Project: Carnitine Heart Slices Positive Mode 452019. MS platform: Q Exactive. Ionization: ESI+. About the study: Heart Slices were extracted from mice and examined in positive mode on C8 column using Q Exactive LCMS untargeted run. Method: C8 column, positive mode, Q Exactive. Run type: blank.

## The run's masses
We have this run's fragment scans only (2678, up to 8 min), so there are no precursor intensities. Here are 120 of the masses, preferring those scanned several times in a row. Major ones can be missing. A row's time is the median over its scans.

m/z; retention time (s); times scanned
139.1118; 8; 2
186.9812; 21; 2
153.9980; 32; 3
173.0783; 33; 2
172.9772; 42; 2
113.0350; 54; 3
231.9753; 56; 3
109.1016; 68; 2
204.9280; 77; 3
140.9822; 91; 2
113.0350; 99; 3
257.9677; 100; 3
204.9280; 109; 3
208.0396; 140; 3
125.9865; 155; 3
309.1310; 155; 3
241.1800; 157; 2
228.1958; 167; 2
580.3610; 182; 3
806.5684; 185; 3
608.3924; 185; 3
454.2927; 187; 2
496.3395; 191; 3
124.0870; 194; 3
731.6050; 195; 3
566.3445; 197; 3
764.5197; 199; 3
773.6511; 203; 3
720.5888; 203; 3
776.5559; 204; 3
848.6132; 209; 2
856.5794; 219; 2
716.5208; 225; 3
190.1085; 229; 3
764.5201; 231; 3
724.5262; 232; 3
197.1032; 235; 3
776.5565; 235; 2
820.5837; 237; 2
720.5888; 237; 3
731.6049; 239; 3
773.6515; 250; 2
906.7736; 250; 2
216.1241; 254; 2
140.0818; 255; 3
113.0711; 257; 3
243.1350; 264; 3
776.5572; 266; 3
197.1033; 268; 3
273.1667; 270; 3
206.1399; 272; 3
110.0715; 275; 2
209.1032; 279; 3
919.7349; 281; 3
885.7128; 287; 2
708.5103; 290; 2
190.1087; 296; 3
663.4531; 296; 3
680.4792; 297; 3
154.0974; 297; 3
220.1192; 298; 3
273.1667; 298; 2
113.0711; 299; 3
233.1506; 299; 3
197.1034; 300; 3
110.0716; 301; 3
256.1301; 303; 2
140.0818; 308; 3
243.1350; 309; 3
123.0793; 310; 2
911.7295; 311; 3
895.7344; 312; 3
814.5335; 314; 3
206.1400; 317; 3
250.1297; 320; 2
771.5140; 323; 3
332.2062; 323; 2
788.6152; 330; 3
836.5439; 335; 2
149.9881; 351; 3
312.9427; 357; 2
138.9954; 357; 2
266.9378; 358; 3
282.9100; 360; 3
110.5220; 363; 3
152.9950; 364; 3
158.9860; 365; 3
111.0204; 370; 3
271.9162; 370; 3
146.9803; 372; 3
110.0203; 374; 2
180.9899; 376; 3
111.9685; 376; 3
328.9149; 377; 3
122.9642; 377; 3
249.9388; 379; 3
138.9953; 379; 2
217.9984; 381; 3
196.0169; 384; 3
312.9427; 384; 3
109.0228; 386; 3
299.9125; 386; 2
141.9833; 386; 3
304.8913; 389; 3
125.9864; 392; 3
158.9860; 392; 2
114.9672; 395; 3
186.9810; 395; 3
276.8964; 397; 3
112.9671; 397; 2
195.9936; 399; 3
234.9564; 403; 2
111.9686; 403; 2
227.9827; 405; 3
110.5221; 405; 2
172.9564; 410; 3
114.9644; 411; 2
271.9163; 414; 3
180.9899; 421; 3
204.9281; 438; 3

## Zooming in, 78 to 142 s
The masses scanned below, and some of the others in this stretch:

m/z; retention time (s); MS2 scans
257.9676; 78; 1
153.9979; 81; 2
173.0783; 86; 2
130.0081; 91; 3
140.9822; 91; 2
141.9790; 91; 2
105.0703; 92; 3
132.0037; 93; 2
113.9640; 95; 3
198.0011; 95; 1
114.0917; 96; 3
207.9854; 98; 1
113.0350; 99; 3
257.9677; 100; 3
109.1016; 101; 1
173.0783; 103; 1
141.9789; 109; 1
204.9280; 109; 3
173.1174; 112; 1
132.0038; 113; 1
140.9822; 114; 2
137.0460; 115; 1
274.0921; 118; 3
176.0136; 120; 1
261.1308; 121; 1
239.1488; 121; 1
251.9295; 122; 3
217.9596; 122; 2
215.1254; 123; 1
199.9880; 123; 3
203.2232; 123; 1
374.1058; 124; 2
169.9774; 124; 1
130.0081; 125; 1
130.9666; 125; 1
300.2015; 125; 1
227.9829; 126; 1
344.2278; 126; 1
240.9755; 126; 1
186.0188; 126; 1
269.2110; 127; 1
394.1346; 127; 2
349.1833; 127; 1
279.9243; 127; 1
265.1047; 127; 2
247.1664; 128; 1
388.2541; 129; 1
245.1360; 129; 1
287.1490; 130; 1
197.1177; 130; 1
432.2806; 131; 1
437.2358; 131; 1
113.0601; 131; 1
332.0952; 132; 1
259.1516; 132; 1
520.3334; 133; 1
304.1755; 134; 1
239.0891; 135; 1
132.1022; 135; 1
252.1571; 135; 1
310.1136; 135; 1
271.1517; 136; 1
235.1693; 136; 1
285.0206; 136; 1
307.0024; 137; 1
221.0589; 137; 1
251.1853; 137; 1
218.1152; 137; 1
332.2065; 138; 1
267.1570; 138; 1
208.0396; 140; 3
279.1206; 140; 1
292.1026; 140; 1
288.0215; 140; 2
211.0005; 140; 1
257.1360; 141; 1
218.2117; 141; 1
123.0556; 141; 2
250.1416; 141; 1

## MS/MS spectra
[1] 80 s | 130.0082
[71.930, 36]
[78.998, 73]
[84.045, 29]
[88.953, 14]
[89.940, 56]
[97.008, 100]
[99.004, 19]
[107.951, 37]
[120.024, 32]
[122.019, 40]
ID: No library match. Formula: undetermined.

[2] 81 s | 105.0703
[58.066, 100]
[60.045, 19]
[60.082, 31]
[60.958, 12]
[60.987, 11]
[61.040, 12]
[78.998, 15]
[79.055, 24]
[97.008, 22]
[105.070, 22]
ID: Tentative composition C8H9+. Possibly formed in the source.

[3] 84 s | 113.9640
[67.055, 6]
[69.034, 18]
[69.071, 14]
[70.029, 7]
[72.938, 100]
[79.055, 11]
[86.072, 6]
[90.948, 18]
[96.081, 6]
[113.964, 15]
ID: Reads as iron adduct ion (FeC2H4NO+). A better scan would help confirm this. (p = 0.95)

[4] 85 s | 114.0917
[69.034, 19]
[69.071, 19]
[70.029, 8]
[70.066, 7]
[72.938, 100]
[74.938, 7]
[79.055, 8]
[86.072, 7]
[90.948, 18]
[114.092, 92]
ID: Tentative composition C6H12NO+.

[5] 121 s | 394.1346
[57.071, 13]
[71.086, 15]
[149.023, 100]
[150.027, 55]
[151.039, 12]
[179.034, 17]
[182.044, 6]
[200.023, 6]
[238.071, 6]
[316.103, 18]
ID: Ion C15H24NO11+, likely [M+H]+ of C15H23NO11; structure open. (p = 0.84).
Peaks: 316.103: C13H18NO8+ (loss of C2H6O3); 179.034: C9H7O4+; 151.039: C8H7O3+; 149.023: C8H5O3+; 71.086: C5H11+; 57.071: C4H9+
Candidates for C15H23NO11 [M+H]+, with the chance of each: CC(=O)NC1C(O)CC(O)(C(=O)O)OC1C(OC(C)=O)C(O)COC(C)=O: 18%; CC(=O)NC(C(O)CC(=O)C(=O)O)C(O)C(OC(C)=O)C(O)COC(C)=O: 4%; CC(=O)NC1C(O)CC(O)(C(=O)O)OC1C(O)C(COC(C)=O)OC(C)=O: 4%; other: 74%

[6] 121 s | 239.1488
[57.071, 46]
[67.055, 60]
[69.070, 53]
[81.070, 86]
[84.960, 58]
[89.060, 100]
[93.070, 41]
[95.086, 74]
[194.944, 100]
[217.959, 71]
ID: Tentative composition C10H23O6+. (p = 0.76).
Peaks: 95.086: C7H11+; 93.070: C7H9+; 89.060: C4H9O2+ (loss of C6H14O4); 81.070: C6H9+; 69.070: C5H9+; 67.055: C5H7+; 57.071: C4H9+ (loss of C6H14O6)
Candidates for C10H22O6 [M+H]+, with the chance of each: pentaethylene glycol, OCCOCCOCCOCCOCCO: 21%; other: 79%

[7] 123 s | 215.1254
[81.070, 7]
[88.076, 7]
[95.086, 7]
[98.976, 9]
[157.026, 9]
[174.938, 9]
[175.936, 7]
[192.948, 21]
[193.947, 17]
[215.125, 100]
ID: Tentative composition C9H20NaO4+. This spectrum alone may not be enough to confirm it.

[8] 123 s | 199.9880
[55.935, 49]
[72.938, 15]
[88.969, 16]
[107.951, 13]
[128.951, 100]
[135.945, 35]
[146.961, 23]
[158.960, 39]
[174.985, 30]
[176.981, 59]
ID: Reads as inorganic or metal-containing ion. (p = 0.80)

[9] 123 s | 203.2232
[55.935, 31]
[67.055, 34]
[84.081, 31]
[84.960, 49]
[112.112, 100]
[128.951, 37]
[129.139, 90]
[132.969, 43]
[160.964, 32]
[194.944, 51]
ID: Tentative composition C10H27N4+. Much of the strong signal is not assigned to this ion.

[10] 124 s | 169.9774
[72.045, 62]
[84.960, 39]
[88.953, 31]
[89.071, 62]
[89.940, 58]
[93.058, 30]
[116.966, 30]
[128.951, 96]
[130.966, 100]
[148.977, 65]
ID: Reads as inorganic or metal-containing ion. (p = 0.80)

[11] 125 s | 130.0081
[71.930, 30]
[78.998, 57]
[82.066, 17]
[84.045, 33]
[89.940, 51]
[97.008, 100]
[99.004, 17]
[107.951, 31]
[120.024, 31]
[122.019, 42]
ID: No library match. Formula: undetermined.

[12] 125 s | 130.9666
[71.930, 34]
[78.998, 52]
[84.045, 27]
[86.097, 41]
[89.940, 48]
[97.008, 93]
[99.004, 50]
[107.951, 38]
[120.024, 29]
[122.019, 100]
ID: Reads as iron adduct ion (FeC2H5NO2+). A better scan would help confirm this. (p = 0.95)

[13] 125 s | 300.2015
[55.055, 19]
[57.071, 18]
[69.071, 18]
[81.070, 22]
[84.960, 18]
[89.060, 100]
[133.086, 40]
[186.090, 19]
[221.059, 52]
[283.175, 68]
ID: Tentative composition C12H30NO7+. (p = 0.68).
Peaks: 283.175: C12H27O7+ (loss of NH3); 133.086: C6H13O3+; 89.060: C4H9O2+; 81.070: C6H9+; 69.071: C5H9+; 57.071: C4H9+; 55.055: C4H7+

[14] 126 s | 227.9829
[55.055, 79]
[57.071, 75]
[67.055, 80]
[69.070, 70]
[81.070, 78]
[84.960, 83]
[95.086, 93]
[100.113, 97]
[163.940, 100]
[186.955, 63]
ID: Reads as iron adduct ion (FeC6H8N2O4+). A better scan would help confirm this. (p = 0.80)

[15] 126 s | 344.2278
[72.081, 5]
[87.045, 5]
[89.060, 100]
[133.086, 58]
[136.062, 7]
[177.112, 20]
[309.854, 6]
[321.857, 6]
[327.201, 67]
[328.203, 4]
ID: Likely heptaethylene glycol, OCCOCCOCCOCCOCCOCCOCCO (C14H30O8, [M+NH4]+). (p = 0.72).
Peaks: 327.201: C14H31O8+ (loss of NH3); 177.112: C8H17O4+; 133.086: C6H13O3+; 89.060: C4H9O2+; 87.045: C4H7O2+
Candidates for C14H30O8 [M+NH4]+, with the chance of each: heptaethylene glycol, OCCOCCOCCOCCOCCOCCOCCO: 72%; other: 28%

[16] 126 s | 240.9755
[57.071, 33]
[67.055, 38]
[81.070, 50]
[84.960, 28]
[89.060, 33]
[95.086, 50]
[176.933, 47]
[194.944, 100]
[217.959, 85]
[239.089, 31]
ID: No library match. Formula: undetermined.

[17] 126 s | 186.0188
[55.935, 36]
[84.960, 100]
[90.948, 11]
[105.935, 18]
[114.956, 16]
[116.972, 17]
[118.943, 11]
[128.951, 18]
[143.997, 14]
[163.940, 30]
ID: Reads as inorganic or metal-containing ion. (p = 0.80)

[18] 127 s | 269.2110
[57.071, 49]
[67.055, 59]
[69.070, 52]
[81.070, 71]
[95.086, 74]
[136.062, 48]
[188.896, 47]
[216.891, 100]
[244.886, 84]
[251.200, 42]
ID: Ion formula C16H29O3+; adduct and structure open. (p = 0.97).
Peaks: 95.086: C7H11+ (loss of C9H18O3); 81.070: C6H9+ (loss of C10H20O3); 69.070: C5H9+; 67.055: C5H7+; 57.071: C4H9+

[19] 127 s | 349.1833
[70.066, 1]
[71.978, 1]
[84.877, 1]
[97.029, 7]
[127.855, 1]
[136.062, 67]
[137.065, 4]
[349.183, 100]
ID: Comes out with scan 15, and the two masses fit one molecule, C14H30O8, as [M+NH4]+ there and [M+Na]+ here. So this ion is probably C14H30NaO8+.

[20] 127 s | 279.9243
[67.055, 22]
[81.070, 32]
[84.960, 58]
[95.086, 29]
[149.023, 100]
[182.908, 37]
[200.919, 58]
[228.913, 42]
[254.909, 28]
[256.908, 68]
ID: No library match. Formula: undetermined. Small ions: 67.055 C5H7+.

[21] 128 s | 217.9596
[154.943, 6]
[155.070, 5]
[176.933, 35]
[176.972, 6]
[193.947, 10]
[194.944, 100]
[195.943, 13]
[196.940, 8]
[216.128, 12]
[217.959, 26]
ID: Reads as inorganic or metal-containing ion. (p = 0.80)

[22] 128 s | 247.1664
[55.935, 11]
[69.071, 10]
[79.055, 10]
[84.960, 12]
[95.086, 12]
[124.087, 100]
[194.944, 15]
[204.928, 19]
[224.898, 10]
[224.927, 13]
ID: Tentative composition C12H19N6+. A better scan would help confirm this. (p = 0.87).
Peaks: 124.087: C6H10N3+ (loss of C6H9N3); 95.086: C7H11+ (loss of C5H8N6); 79.055: C6H7+ (loss of C6H12N6); 69.071: C5H9+ (loss of C7H10N6)

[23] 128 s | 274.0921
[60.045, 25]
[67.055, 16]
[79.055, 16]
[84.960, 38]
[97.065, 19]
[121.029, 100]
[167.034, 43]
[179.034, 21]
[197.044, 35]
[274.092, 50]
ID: [M+H-H2O]+ of C11H17NO8; a weak lead is 5-N-Acetyl-2-deoxy-2,3-didehydro-neuraminic acid, CC(=O)NC1C(O)C=C(C(=O)O)OC1C(O)C(O)CO or something close to it. (p = 0.51).
Peaks: 274.092: C11H16NO7+ (precursor); 197.044: C9H9O5+ (loss of C2H7NO2); 179.034: C9H7O4+; 167.034: C8H7O4+ (loss of C3H9NO3); 121.029: C7H5O2+ (loss of C4H11NO5); 97.065: C6H9O+ (loss of C5H7NO6); 79.055: C6H7+ (loss of C5H9NO7); 67.055: C5H7+; 60.045: C2H6NO+
Candidates, with the chance of each: 5-N-Acetyl-2-deoxy-2,3-didehydro-neuraminic acid, CC(=O)NC1C(O)C=C(C(=O)O)OC1C(O)C(O)CO as [M+H-H2O]+: 41%; N-acetylneuraminate, CC(=O)NC1C(O)CC(O)(C(=O)O)OC1C(O)C(O)CO as [M+H-2H2O]+: 24%; CC(=O)NC1C2CC(O)(OC1C(O)C(O)CO)C(=O)O2 as [M+H-H2O]+: 7%; other: 28%

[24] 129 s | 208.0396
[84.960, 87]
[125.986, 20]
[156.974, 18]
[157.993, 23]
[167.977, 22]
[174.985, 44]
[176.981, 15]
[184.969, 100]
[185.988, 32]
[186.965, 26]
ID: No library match. Formula: undetermined.

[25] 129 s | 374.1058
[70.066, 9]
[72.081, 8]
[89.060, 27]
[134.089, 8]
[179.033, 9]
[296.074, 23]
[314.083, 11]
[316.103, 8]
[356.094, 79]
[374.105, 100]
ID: Ion C13H21NNaO10+, likely [M+Na]+ of C13H21NO10; structure open.

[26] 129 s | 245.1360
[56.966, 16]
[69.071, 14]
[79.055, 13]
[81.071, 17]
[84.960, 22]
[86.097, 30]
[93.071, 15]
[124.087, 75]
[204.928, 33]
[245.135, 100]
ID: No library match. Formula: undetermined. Small ions: 124.087 C6H10N3+, 93.071 C7H9+, 86.097 C5H12N+, 81.071 C6H9+, 79.055 C6H7+, 69.071 C5H9+. Commonly read as 86.097 (leucine or isoleucine immonium), though other structures fit.

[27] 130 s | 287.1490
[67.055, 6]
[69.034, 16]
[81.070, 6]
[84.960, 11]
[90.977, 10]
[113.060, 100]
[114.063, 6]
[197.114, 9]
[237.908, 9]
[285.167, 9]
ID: [M+H]+ of C14H22O6; a weak lead is C=C(C)C(=O)OCCOCCOCCOC(=O)C(=C)C or something close to it. (p = 0.50).
Peaks: 113.060: C6H9O2+ (loss of C8H14O4); 81.070: C6H9+; 69.034: C4H5O+; 67.055: C5H7+
Candidates for C14H22O6 [M+H]+, with the chance of each: C=C(C)C(=O)OCCOCCOCCOC(=O)C(=C)C: 30%; other: 70%

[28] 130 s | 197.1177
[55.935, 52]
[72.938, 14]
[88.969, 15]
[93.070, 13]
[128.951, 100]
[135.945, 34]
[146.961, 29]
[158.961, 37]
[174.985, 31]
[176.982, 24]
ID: Tentative composition C11H17O3+. This spectrum alone may not be enough to confirm it. Much of the strong signal is not assigned to this ion.

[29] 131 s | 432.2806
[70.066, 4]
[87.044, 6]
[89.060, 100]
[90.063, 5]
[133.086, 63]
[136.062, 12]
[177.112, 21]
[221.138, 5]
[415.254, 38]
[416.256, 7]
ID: Likely Nonaethylene glycol, OCCOCCOCCOCCOCCOCCOCCOCCOCCO (C18H38O10, [M+NH4]+). (p = 0.75).
Peaks: 415.254: C18H39O10+ (loss of NH3); 221.138: C10H21O5+; 177.112: C8H17O4+; 133.086: C6H13O3+; 89.060: C4H9O2+; 87.044: C4H7O2+
Candidates for C18H38O10 [M+NH4]+, with the chance of each: Nonaethylene glycol, OCCOCCOCCOCCOCCOCCOCCOCCOCCO: 75%; other: 25%

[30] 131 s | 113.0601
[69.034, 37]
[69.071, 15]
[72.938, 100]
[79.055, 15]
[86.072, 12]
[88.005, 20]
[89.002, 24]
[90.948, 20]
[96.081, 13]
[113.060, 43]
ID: Ion formula C6H9O2+; adduct and structure open. Possibly formed in the source. Much of the strong signal is not assigned to this ion.

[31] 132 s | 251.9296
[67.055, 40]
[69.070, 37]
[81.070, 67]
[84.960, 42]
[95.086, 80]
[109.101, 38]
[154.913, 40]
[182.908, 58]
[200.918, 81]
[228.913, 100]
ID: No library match. Formula: undetermined.

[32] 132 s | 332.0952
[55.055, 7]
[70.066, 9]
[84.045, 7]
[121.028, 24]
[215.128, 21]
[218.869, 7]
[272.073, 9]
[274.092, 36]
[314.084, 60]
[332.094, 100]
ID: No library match. Formula: undetermined. Small ions: 84.045 C4H6NO+, 70.066 C4H8N+, 55.055 C4H7+.

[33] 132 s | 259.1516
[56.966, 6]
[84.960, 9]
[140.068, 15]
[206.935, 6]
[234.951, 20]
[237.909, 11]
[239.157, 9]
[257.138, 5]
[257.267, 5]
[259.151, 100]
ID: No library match. Formula: undetermined.

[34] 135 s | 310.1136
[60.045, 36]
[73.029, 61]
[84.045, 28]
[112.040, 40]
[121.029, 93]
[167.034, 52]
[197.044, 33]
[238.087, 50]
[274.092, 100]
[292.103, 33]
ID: [M+H]+ of C11H19NO9; a weak lead is N-acetylneuraminate, CC(=O)NC1C(O)CC(O)(C(=O)O)OC1C(O)C(O)CO or something close to it. (p = 0.62). Class: Organooxygen compounds.
Peaks: 292.103: C11H18NO8+ (loss of H2O); 274.092: C11H16NO7+ (loss of 2 H2O); 197.044: C9H9O5+; 167.034: C8H7O4+; 121.029: C7H5O2+; 112.040: C5H6NO2+ (loss of C6H14O7); 84.045: C4H6NO+; 73.029: C3H5O2+; 60.045: C2H6NO+
Candidates for C11H19NO9 [M+H]+, with the chance of each: N-acetylneuraminate, CC(=O)NC1C(O)CC(O)(C(=O)O)OC1C(O)C(O)CO: 23%; Aceneuramic acid, CC(=O)NC(C(O)CC(=O)C(=O)O)C(O)C(O)C(O)CO: 21%; CC(=O)NC1C(O)CC(O)(C(=O)O)OC(CO)C(O)C1O: 6%; CC(=O)NC(C(O)C(O)CO)C1OC(O)(C(=O)O)CC1O: 5%; CC(=O)NC1C(O)CC(O)(C(=O)O)OC(C(O)CO)C1O: 5%; other: 40%

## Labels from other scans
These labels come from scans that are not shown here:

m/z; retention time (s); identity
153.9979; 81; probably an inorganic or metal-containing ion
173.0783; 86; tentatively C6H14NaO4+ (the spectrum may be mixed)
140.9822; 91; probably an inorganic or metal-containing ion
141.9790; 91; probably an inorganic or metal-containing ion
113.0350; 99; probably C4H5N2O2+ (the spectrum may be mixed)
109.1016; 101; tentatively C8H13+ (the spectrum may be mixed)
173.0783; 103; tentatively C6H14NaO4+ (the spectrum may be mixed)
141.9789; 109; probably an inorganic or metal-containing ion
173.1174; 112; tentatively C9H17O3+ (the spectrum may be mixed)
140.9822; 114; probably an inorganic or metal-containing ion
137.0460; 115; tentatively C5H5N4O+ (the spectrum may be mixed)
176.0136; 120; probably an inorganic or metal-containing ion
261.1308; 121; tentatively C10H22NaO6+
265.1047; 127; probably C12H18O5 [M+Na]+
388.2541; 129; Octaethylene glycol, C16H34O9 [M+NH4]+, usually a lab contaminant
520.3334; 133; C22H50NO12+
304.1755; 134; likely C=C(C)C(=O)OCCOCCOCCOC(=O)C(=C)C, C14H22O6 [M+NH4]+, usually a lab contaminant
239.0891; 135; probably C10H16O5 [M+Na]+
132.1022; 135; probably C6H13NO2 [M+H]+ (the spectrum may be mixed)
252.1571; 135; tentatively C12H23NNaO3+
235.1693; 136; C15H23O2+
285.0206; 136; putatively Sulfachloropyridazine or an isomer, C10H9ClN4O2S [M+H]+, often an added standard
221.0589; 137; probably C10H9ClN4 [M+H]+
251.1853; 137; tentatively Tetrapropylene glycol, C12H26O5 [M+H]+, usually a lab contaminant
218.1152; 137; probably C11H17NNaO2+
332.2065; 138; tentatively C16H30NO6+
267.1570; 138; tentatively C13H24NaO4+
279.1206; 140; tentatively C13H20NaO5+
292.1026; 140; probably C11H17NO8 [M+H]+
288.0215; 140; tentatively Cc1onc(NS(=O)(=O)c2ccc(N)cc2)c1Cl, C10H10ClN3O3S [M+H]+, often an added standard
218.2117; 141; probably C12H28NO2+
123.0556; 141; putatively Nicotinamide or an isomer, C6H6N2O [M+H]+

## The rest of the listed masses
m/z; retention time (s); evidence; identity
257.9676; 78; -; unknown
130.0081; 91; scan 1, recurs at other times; unknown (perhaps background, or a peak's tail)
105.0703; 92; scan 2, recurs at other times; tentatively C8H9+ (perhaps background, or a peak's tail)
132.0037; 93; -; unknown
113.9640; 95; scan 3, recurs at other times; probably an iron adduct ion (perhaps background, or a peak's tail)
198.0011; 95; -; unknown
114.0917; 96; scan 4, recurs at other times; tentatively C6H12NO+ (perhaps background, or a peak's tail)
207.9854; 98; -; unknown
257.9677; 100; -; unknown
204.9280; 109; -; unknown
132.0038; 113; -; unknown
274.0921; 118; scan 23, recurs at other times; tentatively 5-N-Acetyl-2-deoxy-2,3-didehydro-neuraminic acid or an isomer, C11H17NO8 [M+H-H2O]+ (perhaps background, or a peak's tail)
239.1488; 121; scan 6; tentatively C10H23O6+
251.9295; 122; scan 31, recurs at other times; unknown (perhaps background, or a peak's tail)
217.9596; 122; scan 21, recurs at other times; probably an inorganic or metal-containing ion (perhaps background, or a peak's tail)
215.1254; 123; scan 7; tentatively C9H20NaO4+
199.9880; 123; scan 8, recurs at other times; probably an inorganic or metal-containing ion (perhaps background, or a peak's tail)
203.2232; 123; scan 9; tentatively C10H27N4+ (the spectrum may be mixed)
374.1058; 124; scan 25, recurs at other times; probably C13H21NO10 [M+Na]+ (perhaps background, or a peak's tail)
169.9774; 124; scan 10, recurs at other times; probably an inorganic or metal-containing ion (perhaps background, or a peak's tail)
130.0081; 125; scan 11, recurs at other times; unknown (perhaps background, or a peak's tail)
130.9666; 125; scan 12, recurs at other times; probably an iron adduct ion (perhaps background, or a peak's tail)
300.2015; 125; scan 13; tentatively C12H30NO7+
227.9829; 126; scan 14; probably an iron adduct ion
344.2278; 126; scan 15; likely heptaethylene glycol, C14H30O8 [M+NH4]+, usually a lab contaminant
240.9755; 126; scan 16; unknown
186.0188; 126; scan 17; probably an inorganic or metal-containing ion
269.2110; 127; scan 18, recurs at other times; C16H29O3+ (perhaps background, or a peak's tail)
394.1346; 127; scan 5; probably C15H23NO11 [M+H]+
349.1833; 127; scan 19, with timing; probably [M+Na]+ of the molecule that gives 344.2278 (likely heptaethylene glycol), usually a lab contaminant
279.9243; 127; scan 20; unknown
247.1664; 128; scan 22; tentatively C12H19N6+
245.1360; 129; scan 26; unknown
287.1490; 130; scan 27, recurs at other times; tentatively C=C(C)C(=O)OCCOCCOCCOC(=O)C(=C)C or an isomer, C14H22O6 [M+H]+, usually a lab contaminant (perhaps background, or a peak's tail)
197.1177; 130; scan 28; tentatively C11H17O3+ (the spectrum may be mixed)
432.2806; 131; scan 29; likely Nonaethylene glycol, C18H38O10 [M+NH4]+, usually a lab contaminant
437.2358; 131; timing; probably [M+Na]+ of the molecule that gives 432.2806 (likely Nonaethylene glycol), usually a lab contaminant
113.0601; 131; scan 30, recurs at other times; probably C6H9O2+ (the spectrum may be mixed) (perhaps background, or a peak's tail)
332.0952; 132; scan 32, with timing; probably [M+Na]+ of the molecule that gives 310.1136 (tentatively N-acetylneuraminate or an isomer)
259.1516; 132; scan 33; unknown
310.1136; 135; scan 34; tentatively N-acetylneuraminate or an isomer, C11H19NO9 [M+H]+
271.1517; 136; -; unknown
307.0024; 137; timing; probably [M+Na]+ of the molecule that gives 285.0206 (putatively Sulfachloropyridazine or an isomer), often an added standard
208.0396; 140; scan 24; unknown
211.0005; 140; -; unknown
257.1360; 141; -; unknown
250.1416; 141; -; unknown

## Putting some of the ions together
- At 126 s, 2 masses probably come from one molecule, likely heptaethylene glycol (C14H30O8), usually a lab contaminant: 344.2278 [M+NH4]+ and 349.1833 [M+Na]+.
- At 131 s, 2 masses probably come from one molecule, likely Nonaethylene glycol (C18H38O10), usually a lab contaminant: 432.2806 [M+NH4]+ and 437.2358 [M+Na]+.
- At 135 s, 2 masses probably come from one molecule, tentatively N-acetylneuraminate or an isomer (C11H19NO9): 310.1136 [M+H]+ and 332.0952 [M+Na]+.
- At 136 s, 2 masses probably come from one molecule, putatively Sulfachloropyridazine or an isomer (C10H9ClN4O2S), often an added standard: 285.0206 [M+H]+ and 307.0024 [M+Na]+.